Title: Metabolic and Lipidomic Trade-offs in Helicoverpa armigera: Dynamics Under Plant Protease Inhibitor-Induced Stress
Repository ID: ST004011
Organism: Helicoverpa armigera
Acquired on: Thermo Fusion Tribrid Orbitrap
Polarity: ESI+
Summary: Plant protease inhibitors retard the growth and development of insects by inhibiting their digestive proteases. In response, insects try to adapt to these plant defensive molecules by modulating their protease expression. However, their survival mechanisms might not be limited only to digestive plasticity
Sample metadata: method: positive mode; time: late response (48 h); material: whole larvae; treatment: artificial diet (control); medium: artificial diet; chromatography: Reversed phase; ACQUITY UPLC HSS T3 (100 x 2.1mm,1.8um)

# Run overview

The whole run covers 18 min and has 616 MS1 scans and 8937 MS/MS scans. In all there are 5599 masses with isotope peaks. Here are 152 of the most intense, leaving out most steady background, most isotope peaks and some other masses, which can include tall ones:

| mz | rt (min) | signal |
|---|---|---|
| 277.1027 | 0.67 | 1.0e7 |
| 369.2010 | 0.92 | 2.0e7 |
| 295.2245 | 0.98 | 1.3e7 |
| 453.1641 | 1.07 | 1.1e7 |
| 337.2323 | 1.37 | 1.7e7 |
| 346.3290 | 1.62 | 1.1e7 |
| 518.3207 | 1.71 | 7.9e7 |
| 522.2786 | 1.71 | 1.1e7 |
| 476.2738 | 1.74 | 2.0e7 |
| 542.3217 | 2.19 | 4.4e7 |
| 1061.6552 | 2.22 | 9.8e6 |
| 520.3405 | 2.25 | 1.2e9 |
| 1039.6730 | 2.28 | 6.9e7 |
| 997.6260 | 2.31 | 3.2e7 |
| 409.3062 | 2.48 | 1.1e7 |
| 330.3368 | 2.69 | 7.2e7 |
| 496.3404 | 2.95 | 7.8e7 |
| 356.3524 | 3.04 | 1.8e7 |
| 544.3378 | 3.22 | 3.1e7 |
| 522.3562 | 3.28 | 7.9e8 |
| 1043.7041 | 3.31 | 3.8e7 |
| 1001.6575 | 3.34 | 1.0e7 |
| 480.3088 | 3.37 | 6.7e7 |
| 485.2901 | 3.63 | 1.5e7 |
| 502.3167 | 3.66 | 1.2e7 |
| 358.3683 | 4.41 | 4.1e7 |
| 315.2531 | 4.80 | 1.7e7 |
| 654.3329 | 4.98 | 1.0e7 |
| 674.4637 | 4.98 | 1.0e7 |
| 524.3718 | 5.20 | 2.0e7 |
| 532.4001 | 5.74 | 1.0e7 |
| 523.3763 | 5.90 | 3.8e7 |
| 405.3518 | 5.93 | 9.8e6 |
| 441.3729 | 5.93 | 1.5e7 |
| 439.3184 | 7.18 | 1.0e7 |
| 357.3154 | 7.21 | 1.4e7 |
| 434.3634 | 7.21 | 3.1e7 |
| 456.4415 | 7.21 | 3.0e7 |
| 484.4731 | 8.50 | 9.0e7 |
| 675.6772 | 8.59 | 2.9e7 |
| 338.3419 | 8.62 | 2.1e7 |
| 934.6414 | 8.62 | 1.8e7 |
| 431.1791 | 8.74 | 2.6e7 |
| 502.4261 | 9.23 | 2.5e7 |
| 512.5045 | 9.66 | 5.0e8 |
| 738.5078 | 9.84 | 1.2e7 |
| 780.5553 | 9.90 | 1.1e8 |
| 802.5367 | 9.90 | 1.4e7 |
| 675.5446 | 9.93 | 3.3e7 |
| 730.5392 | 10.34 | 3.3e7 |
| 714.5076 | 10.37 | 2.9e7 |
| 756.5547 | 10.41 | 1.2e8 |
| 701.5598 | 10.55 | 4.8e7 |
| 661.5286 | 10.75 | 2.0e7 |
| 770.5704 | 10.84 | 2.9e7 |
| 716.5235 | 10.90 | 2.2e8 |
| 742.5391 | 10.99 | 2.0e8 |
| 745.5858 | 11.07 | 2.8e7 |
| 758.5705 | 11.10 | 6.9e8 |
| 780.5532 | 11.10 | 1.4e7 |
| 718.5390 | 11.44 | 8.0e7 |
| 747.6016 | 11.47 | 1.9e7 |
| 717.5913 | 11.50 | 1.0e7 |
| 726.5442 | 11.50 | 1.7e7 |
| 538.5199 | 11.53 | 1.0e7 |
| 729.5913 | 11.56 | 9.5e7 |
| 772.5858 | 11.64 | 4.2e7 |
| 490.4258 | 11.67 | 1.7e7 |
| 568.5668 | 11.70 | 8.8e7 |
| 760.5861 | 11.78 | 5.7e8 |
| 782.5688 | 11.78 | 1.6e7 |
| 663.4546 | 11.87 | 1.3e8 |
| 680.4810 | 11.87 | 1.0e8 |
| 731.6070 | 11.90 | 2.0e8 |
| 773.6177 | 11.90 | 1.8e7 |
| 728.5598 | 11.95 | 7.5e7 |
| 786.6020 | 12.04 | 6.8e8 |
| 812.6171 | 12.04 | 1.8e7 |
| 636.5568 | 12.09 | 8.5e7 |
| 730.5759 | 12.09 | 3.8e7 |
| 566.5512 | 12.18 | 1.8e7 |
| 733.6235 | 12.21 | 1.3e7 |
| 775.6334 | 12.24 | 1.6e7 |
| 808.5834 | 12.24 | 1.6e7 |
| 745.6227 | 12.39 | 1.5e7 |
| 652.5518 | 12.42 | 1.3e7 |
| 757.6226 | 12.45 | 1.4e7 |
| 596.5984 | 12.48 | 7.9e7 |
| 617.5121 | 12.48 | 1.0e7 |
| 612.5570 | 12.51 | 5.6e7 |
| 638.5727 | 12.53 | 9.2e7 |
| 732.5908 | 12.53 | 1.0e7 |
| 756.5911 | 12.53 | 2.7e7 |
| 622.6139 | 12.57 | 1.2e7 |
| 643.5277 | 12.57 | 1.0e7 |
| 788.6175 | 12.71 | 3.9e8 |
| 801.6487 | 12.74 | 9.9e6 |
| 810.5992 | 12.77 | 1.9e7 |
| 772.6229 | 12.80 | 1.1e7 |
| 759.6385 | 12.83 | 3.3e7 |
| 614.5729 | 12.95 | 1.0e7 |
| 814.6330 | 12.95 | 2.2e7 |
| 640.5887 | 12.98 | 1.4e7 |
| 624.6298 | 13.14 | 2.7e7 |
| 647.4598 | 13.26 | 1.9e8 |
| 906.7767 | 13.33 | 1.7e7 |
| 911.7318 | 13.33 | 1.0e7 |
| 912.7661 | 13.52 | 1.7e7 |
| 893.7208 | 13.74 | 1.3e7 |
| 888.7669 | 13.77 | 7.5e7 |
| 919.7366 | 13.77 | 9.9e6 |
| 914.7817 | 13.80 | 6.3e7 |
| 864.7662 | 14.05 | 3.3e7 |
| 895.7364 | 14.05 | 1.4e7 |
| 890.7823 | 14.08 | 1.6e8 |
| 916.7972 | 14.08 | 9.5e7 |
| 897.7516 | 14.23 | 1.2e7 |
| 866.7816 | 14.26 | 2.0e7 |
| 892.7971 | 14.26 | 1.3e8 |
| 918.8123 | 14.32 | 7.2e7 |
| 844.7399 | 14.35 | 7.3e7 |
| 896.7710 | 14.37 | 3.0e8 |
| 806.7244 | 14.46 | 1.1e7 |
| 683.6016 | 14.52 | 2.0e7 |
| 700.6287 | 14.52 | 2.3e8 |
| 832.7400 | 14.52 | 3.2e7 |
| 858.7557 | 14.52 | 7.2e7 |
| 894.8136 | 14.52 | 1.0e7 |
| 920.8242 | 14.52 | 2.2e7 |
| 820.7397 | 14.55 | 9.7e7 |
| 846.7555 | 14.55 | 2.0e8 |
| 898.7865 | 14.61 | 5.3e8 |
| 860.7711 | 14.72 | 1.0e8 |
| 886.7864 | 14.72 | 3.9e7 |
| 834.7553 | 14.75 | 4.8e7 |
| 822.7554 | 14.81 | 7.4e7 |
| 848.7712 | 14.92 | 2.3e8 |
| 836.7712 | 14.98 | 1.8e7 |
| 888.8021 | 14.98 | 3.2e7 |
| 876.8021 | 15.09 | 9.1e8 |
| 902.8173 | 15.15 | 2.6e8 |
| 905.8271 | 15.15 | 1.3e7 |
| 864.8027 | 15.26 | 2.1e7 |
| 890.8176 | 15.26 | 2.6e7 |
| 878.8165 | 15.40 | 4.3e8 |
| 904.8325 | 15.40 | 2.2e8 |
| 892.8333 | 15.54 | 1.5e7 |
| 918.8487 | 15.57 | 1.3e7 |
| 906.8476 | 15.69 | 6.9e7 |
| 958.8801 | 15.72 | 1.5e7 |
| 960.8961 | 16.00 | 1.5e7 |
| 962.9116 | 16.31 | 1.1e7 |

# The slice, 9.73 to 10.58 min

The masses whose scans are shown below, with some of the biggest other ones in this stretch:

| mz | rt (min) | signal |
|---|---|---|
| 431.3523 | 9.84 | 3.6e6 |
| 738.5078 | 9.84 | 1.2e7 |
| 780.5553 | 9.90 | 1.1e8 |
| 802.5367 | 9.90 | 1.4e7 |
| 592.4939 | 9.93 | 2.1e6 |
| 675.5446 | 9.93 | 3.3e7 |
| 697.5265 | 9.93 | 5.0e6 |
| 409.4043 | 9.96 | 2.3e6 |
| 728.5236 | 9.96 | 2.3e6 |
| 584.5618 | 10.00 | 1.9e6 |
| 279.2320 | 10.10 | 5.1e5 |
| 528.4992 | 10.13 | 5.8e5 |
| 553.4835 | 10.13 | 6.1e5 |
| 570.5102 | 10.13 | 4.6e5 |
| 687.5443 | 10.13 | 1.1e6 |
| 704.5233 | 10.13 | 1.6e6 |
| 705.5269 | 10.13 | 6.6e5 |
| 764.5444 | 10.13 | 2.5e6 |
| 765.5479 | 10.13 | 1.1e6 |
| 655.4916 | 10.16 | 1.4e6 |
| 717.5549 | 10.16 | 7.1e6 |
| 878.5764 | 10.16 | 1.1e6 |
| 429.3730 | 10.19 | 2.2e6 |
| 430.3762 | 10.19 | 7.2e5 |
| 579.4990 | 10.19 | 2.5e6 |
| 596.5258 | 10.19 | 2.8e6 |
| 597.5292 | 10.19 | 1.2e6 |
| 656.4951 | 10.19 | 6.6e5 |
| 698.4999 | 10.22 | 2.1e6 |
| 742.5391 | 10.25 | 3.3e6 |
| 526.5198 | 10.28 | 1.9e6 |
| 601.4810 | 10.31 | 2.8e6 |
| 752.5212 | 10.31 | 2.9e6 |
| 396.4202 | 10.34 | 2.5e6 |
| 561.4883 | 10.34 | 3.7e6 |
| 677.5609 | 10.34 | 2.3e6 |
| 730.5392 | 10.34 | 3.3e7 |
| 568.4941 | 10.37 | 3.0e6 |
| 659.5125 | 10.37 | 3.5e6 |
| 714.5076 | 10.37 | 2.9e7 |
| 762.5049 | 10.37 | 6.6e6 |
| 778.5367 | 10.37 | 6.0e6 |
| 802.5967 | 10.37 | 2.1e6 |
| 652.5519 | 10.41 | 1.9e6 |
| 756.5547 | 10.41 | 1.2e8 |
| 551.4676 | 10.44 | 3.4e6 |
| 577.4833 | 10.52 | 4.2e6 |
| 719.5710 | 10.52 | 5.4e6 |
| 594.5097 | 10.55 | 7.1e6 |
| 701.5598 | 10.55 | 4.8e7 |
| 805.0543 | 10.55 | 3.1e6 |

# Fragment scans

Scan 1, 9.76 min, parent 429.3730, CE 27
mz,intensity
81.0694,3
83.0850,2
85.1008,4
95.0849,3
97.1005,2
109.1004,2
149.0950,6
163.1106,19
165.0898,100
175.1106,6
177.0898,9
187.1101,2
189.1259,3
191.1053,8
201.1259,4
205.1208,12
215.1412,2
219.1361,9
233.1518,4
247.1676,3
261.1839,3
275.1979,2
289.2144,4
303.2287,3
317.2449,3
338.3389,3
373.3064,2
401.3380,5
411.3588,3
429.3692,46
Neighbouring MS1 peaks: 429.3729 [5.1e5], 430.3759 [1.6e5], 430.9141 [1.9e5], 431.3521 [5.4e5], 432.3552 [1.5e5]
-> Composition C29H49O2+; not identified further. Estimated probability 0.98.
Assigned peaks:
85.1008 C6H13+
149.0950 C10H13O+
163.1106 C11H15O+
165.0898 C10H13O2+
175.1106 C12H15O+
177.0898 C11H13O2+
191.1053 C12H15O2+
201.1259 C14H17O+
205.1208 C13H17O2+
219.1361 C14H19O2+
233.1518 C15H21O2+
401.3380 C27H45O2+ loss of C2H4
429.3692 C29H49O2+ precursor

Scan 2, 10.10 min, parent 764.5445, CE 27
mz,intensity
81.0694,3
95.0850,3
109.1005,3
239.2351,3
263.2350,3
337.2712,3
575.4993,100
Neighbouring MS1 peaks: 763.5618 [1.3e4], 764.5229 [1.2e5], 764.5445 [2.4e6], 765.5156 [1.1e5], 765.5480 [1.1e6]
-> Lipid: PG 34:2 (C40H75O10P, [M+NH4]+).
Assigned peaks:
575.4993 C37H67O4+

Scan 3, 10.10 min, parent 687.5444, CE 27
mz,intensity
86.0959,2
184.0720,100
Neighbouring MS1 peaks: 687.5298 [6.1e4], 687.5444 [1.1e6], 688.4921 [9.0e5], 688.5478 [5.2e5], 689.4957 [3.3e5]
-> Likely formula C38H75N2O6P ([M+H]+, ion C38H76N2O6P+). Estimated probability 0.99.
Assigned peaks:
184.0720 C5H15NO4P+

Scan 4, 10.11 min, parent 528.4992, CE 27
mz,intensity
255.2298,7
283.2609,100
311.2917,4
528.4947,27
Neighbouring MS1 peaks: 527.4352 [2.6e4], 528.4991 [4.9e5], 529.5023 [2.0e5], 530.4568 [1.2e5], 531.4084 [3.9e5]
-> Composition C32H66NO4+; not identified further. Estimated probability 0.96. Likely class: Fatty Acyls.
Assigned peaks:
255.2298 C16H31O2+
283.2609 C18H35O2+
528.4947 C32H66NO4+ precursor

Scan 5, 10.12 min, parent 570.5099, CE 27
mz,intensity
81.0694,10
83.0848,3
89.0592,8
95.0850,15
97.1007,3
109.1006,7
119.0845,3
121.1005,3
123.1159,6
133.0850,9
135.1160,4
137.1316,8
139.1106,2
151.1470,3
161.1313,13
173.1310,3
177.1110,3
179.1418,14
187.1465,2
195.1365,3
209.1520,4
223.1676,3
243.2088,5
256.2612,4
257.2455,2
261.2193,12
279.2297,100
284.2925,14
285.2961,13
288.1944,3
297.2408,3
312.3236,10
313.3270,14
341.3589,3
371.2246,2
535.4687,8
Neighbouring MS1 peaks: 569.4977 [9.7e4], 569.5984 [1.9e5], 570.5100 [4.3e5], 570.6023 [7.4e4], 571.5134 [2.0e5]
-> Likely formula C34H64O5 ([M+NH4]+, ion C34H68NO5+). Estimated probability 0.93.
Assigned peaks:
81.0694 C6H9+
95.0850 C7H11+
109.1006 C8H13+
123.1159 C9H15+
137.1316 C10H17+
161.1313 C12H17+
179.1418 C12H19O+
209.1520 C13H21O2+
243.2088 C18H27+
261.2193 C18H29O+
279.2297 C18H31O2+
284.2925 C18H38NO+
312.3236 C20H42NO+
535.4687 C34H63O4+ loss of H2O + NH3

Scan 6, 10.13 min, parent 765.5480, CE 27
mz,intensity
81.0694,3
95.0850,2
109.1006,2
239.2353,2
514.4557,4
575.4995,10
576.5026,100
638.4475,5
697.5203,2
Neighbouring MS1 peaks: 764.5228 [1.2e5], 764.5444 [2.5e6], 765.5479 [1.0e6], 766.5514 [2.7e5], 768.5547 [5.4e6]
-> Composition C40H79NO10P+; not identified further. What was isolated is the M+1 isotope of that ion.

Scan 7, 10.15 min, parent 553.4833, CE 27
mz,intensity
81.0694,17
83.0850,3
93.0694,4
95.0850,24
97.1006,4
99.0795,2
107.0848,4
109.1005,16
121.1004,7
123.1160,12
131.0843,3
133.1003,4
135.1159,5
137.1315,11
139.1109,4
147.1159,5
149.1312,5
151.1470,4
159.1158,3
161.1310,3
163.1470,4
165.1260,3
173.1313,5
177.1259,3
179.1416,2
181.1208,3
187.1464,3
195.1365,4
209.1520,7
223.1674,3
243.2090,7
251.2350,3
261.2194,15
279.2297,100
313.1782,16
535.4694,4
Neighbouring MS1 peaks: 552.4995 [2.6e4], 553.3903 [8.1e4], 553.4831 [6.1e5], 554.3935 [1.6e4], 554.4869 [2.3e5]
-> Comes out with scan 5, and together they fit one molecule, C34H64O5, as [M+NH4]+ there and [M+H]+ here. That would make the ion C34H65O5+.
Assigned peaks:
81.0694 C6H9+
95.0850 C7H11+
107.0848 C8H11+
109.1005 C8H13+
121.1004 C9H13+
123.1160 C9H15+
133.1003 C10H13+
135.1159 C10H15+
137.1315 C10H17+
139.1109 C9H15O+
147.1159 C11H15+
149.1312 C11H17+
163.1470 C12H19+
173.1313 C13H17+
195.1365 C12H19O2+
209.1520 C13H21O2+
243.2090 C18H27+
261.2194 C18H29O+
279.2297 C18H31O2+
535.4694 C34H63O4+ loss of H2O

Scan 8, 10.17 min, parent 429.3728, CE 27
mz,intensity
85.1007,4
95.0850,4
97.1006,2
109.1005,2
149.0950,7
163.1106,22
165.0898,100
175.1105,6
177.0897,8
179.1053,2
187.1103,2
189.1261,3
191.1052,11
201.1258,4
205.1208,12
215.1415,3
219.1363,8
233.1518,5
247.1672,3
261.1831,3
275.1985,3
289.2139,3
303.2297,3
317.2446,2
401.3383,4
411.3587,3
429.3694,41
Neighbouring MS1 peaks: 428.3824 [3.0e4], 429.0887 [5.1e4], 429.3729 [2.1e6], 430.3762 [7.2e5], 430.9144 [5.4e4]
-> Composition C29H49O2+; not identified further. Estimated probability 0.99. Likely class: Prenol lipids.
Assigned peaks:
149.0950 C10H13O+
163.1106 C11H15O+
165.0898 C10H13O2+
175.1105 C12H15O+
177.0897 C11H13O2+
191.1052 C12H15O2+
205.1208 C13H17O2+
219.1363 C14H19O2+
233.1518 C15H21O2+
401.3383 C27H45O2+ loss of C2H4
429.3694 C29H49O2+ precursor

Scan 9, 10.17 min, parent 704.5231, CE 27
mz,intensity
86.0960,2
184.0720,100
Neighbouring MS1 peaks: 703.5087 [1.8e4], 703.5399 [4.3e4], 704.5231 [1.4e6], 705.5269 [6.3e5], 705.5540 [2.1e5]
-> Lipid PC 30:1 (C38H74NO8P, [M+H]+); chains and positions are not fixed. Estimated probability 0.99.
Assigned peaks:
184.0720 C5H15NO4P+

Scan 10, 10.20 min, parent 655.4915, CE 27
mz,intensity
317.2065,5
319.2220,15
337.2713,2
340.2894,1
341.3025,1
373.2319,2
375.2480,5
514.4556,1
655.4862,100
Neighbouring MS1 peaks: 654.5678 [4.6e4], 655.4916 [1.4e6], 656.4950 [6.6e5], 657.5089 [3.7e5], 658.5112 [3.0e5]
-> Likely formula C39H68O6 ([M+Na]+, ion C39H68NaO6+). Estimated probability 0.89.
Assigned peaks:
317.2065 C18H30NaO3+
319.2220 C18H32NaO3+
337.2713 C21H37O3+
373.2319 C21H34NaO4+
375.2480 C21H36NaO4+
655.4862 C39H68NaO6+ precursor

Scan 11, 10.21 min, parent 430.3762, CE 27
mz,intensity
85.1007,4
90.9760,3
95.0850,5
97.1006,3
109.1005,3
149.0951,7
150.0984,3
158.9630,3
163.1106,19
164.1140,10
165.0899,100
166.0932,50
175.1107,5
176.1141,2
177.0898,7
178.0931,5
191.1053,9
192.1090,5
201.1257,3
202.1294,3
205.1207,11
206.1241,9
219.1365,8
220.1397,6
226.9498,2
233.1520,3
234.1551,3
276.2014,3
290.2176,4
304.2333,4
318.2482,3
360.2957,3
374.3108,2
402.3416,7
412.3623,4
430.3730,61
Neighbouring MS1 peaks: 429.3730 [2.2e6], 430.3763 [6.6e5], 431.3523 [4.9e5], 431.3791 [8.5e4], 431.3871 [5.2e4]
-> Composition C29H49O2+; not identified further. Estimated probability 0.95. Likely class: Prenol lipids. What was isolated is the M+1 isotope of that ion.

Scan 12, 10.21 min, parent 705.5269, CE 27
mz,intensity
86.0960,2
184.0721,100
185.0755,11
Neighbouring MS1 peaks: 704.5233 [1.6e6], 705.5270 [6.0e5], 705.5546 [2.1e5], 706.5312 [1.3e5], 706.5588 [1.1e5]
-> Lipid PC 30:1 (C38H74NO8P, [M+H]+); chains and positions are not fixed. What was isolated is the M+1 isotope of that ion. Estimated probability 0.93.

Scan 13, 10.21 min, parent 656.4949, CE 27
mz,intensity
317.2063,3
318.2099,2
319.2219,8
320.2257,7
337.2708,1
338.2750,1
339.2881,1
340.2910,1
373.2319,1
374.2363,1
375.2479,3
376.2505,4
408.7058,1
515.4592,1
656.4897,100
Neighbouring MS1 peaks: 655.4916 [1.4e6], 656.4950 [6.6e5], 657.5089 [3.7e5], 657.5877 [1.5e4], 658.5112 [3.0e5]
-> Best ion formula, uncertain: C39H68NaO6+. What was isolated is the M+1 isotope of that ion.

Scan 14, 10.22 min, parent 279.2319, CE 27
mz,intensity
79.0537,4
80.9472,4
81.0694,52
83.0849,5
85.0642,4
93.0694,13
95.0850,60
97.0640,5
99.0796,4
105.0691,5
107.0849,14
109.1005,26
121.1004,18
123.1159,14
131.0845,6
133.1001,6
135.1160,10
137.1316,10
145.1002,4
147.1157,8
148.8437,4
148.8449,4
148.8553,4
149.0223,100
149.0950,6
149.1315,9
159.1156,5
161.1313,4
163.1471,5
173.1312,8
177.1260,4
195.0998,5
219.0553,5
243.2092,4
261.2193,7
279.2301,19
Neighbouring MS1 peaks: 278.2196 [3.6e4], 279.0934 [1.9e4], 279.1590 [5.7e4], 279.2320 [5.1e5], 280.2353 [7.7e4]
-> Composition C18H31O2+; not identified further. Possibly formed in the source. Estimated probability 1.00.
Assigned peaks:
79.0537 C6H7+
81.0694 C6H9+
83.0849 C6H11+
85.0642 C5H9O+
93.0694 C7H9+
95.0850 C7H11+
97.0640 C6H9O+
99.0796 C6H11O+
105.0691 C8H9+
107.0849 C8H11+
109.1005 C8H13+
121.1004 C9H13+
123.1159 C9H15+
131.0845 C10H11+
133.1001 C10H13+
135.1160 C10H15+
137.1316 C10H17+
145.1002 C11H13+
147.1157 C11H15+
149.0950 C10H13O+
149.1315 C11H17+
163.1471 C12H19+
261.2193 C18H29O+ loss of H2O
279.2301 C18H31O2+ precursor

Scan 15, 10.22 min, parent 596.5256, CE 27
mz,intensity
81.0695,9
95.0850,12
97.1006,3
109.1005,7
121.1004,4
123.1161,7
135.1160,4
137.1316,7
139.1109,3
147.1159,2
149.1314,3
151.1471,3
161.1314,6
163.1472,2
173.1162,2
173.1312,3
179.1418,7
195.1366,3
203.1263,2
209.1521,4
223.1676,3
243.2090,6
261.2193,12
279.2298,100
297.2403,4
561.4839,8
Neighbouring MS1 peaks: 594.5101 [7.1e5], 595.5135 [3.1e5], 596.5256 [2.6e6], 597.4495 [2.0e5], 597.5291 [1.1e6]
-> Likely formula C36H66O5 ([M+NH4]+, ion C36H70NO5+). Estimated probability 0.95.
Structure candidates for C36H66O5 [M+NH4]+, most likely first:
CCCCCCC(O)CC=CCCCCCCCC(=O)OC(CC=CCCCCCCCC(=O)O)CCCCCC: 0.08
CCCCCCC(O)CC=CCCCCCCCC(=O)OC(=O)CCCCCCCC=CCC(O)CCCCCC: 0.03
not listed: 0.89
Assigned peaks:
81.0695 C6H9+
95.0850 C7H11+
109.1005 C8H13+
121.1004 C9H13+
123.1161 C9H15+
137.1316 C10H17+
161.1314 C12H17+
179.1418 C12H19O+
209.1521 C13H21O2+
243.2090 C18H27+
261.2193 C18H29O+
279.2298 C18H31O2+
297.2403 C18H33O3+
561.4839 C36H65O4+ loss of H2O + NH3

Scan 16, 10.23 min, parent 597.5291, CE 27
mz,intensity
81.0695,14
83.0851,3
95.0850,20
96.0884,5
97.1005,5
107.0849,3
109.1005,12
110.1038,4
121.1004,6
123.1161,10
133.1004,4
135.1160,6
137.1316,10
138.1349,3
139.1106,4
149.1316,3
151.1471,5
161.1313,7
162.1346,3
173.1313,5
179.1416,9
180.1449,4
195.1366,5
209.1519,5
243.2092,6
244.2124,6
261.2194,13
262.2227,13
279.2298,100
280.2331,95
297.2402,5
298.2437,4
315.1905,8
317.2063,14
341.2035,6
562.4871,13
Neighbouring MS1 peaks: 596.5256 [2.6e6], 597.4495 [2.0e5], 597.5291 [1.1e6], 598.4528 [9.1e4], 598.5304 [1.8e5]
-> Likely formula C36H66O5 ([M+NH4]+, ion C36H70NO5+). What was isolated is the M+1 isotope of that ion. Estimated probability 0.88.

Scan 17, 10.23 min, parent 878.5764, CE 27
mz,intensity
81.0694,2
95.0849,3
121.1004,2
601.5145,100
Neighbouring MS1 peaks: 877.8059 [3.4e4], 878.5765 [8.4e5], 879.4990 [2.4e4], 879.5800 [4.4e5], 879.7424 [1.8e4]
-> Level 3: PI 36:3 | C45H81O13P | [M+NH4]+.
Assigned peaks:
601.5145 C39H69O4+

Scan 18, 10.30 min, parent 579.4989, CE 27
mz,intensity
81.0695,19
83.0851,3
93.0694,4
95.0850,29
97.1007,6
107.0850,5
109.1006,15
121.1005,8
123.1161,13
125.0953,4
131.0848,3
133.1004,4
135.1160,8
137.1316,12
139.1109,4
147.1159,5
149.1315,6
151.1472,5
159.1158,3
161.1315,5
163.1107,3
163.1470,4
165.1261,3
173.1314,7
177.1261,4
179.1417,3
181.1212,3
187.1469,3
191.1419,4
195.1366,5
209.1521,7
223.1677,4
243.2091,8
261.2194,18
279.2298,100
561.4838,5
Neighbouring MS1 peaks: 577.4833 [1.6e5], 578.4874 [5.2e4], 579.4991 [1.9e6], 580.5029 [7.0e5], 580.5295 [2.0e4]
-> Elutes with scan 15, and the two masses fit one molecule, C36H66O5, as [M+NH4]+ there and [M+H]+ here. So this ion is probably C36H67O5+.
Assigned peaks:
81.0695 C6H9+
95.0850 C7H11+
97.1007 C7H13+
107.0850 C8H11+
109.1006 C8H13+
121.1005 C9H13+
123.1161 C9H15+
135.1160 C10H15+
137.1316 C10H17+
139.1109 C9H15O+
147.1159 C11H15+
149.1315 C11H17+
151.1472 C11H19+
161.1315 C12H17+
163.1470 C12H19+
173.1314 C13H17+
195.1366 C12H19O2+
209.1521 C13H21O2+
243.2091 C18H27+
261.2194 C18H29O+
279.2298 C18H31O2+
561.4838 C36H65O4+ loss of H2O

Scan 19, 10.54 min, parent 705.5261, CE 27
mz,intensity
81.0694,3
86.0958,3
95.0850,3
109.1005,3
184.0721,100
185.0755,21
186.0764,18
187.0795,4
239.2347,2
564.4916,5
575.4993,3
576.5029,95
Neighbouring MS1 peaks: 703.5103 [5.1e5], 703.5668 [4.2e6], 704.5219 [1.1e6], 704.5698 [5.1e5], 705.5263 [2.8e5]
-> Best ion formula, uncertain: C38H75NO8P+. What was isolated is the M+1 isotope of that ion.

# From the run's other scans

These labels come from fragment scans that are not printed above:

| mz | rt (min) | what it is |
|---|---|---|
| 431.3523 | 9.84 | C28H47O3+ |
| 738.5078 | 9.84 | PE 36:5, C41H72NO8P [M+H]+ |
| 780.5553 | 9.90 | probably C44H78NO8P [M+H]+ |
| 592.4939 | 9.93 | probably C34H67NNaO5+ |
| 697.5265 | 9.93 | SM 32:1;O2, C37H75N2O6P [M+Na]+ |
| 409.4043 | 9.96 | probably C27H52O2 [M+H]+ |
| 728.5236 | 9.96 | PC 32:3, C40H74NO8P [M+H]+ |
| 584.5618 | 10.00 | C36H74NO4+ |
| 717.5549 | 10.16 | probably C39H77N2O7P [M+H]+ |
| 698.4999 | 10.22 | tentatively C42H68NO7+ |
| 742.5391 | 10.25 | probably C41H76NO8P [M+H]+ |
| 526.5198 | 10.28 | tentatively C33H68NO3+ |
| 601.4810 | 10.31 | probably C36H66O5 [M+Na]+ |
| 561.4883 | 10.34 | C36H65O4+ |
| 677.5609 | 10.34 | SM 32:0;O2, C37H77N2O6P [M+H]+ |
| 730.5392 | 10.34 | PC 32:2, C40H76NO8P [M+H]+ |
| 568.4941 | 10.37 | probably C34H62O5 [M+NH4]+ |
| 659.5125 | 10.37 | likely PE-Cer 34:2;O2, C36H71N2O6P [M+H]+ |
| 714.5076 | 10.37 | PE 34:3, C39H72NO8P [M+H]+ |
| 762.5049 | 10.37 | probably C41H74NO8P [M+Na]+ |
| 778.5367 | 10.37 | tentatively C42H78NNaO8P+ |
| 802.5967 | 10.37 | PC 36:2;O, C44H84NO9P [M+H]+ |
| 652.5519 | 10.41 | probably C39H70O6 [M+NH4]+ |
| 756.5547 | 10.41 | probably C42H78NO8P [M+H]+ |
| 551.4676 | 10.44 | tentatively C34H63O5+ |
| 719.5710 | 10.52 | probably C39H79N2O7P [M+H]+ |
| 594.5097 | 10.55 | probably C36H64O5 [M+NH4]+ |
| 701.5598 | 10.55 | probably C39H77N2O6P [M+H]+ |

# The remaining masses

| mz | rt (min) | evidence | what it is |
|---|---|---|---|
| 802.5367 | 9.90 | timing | probably [M+Na]+ of the molecule that gives 780.5553 (C44H78NO8P) |
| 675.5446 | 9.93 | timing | probably [M+H]+ of the molecule that gives 697.5265 (SM 32:1;O2) |
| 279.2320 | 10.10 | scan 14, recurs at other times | C18H31O2+ (perhaps background, or a peak's tail) |
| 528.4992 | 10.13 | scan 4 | C32H66NO4+ |
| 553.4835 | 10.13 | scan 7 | probably C34H64O5 [M+H]+ |
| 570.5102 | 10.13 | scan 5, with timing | probably [M+NH4]+ of the molecule that gives 553.4835 (C34H64O5) |
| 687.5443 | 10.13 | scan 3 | probably C38H75N2O6P [M+H]+ |
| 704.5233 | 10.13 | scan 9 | PC 30:1, C38H74NO8P [M+H]+ |
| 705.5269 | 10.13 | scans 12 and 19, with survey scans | probably an isotope peak of 704.5233 |
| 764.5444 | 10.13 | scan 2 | PG 34:2 or its isomer BMP, C40H75O10P [M+NH4]+ |
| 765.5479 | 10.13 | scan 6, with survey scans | probably an isotope peak of 764.5444 |
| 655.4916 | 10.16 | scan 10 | probably C39H68O6 [M+Na]+ |
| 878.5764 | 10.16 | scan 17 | PI 36:3, C45H81O13P [M+NH4]+ |
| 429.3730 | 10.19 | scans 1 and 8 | C29H49O2+ |
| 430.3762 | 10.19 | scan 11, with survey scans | probably an isotope peak of 429.3730 |
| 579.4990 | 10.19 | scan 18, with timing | probably [M+H]+ of the molecule that gives 596.5258 (C36H66O5) |
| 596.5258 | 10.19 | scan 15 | probably C36H66O5 [M+NH4]+ |
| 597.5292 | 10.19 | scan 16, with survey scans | probably an isotope peak of 596.5258 |
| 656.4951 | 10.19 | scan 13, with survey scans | probably an isotope peak of 655.4916 |
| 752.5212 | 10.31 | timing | probably [M+Na]+ of the molecule that gives 730.5392 (PC 32:2) |
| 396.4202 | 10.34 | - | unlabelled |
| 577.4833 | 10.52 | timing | probably [M+H]+ of the molecule that gives 594.5097 (C36H64O5) |
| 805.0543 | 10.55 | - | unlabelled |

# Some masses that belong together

- At 9.90 min, 2 masses probably come from one molecule, C44H78NO8P: 780.5553 [M+H]+ and 802.5367 [M+Na]+.
- At 9.93 min, 2 masses probably come from one molecule, SM 32:1;O2 (C37H75N2O6P): 697.5265 [M+Na]+ and 675.5446 [M+H]+.
- At 10.13 min, 2 masses probably come from one molecule, C34H64O5: 553.4835 [M+H]+ and 570.5102 [M+NH4]+.
- At 10.19 min, 2 masses probably come from one molecule, C36H66O5: 596.5258 [M+NH4]+ and 579.4990 [M+H]+.
- At 10.34 min, 2 masses probably come from one molecule, PC 32:2 (C40H76NO8P): 730.5392 [M+H]+ and 752.5212 [M+Na]+.
- At 10.55 min, 2 masses probably come from one molecule, C36H64O5: 594.5097 [M+NH4]+ and 577.4833 [M+H]+.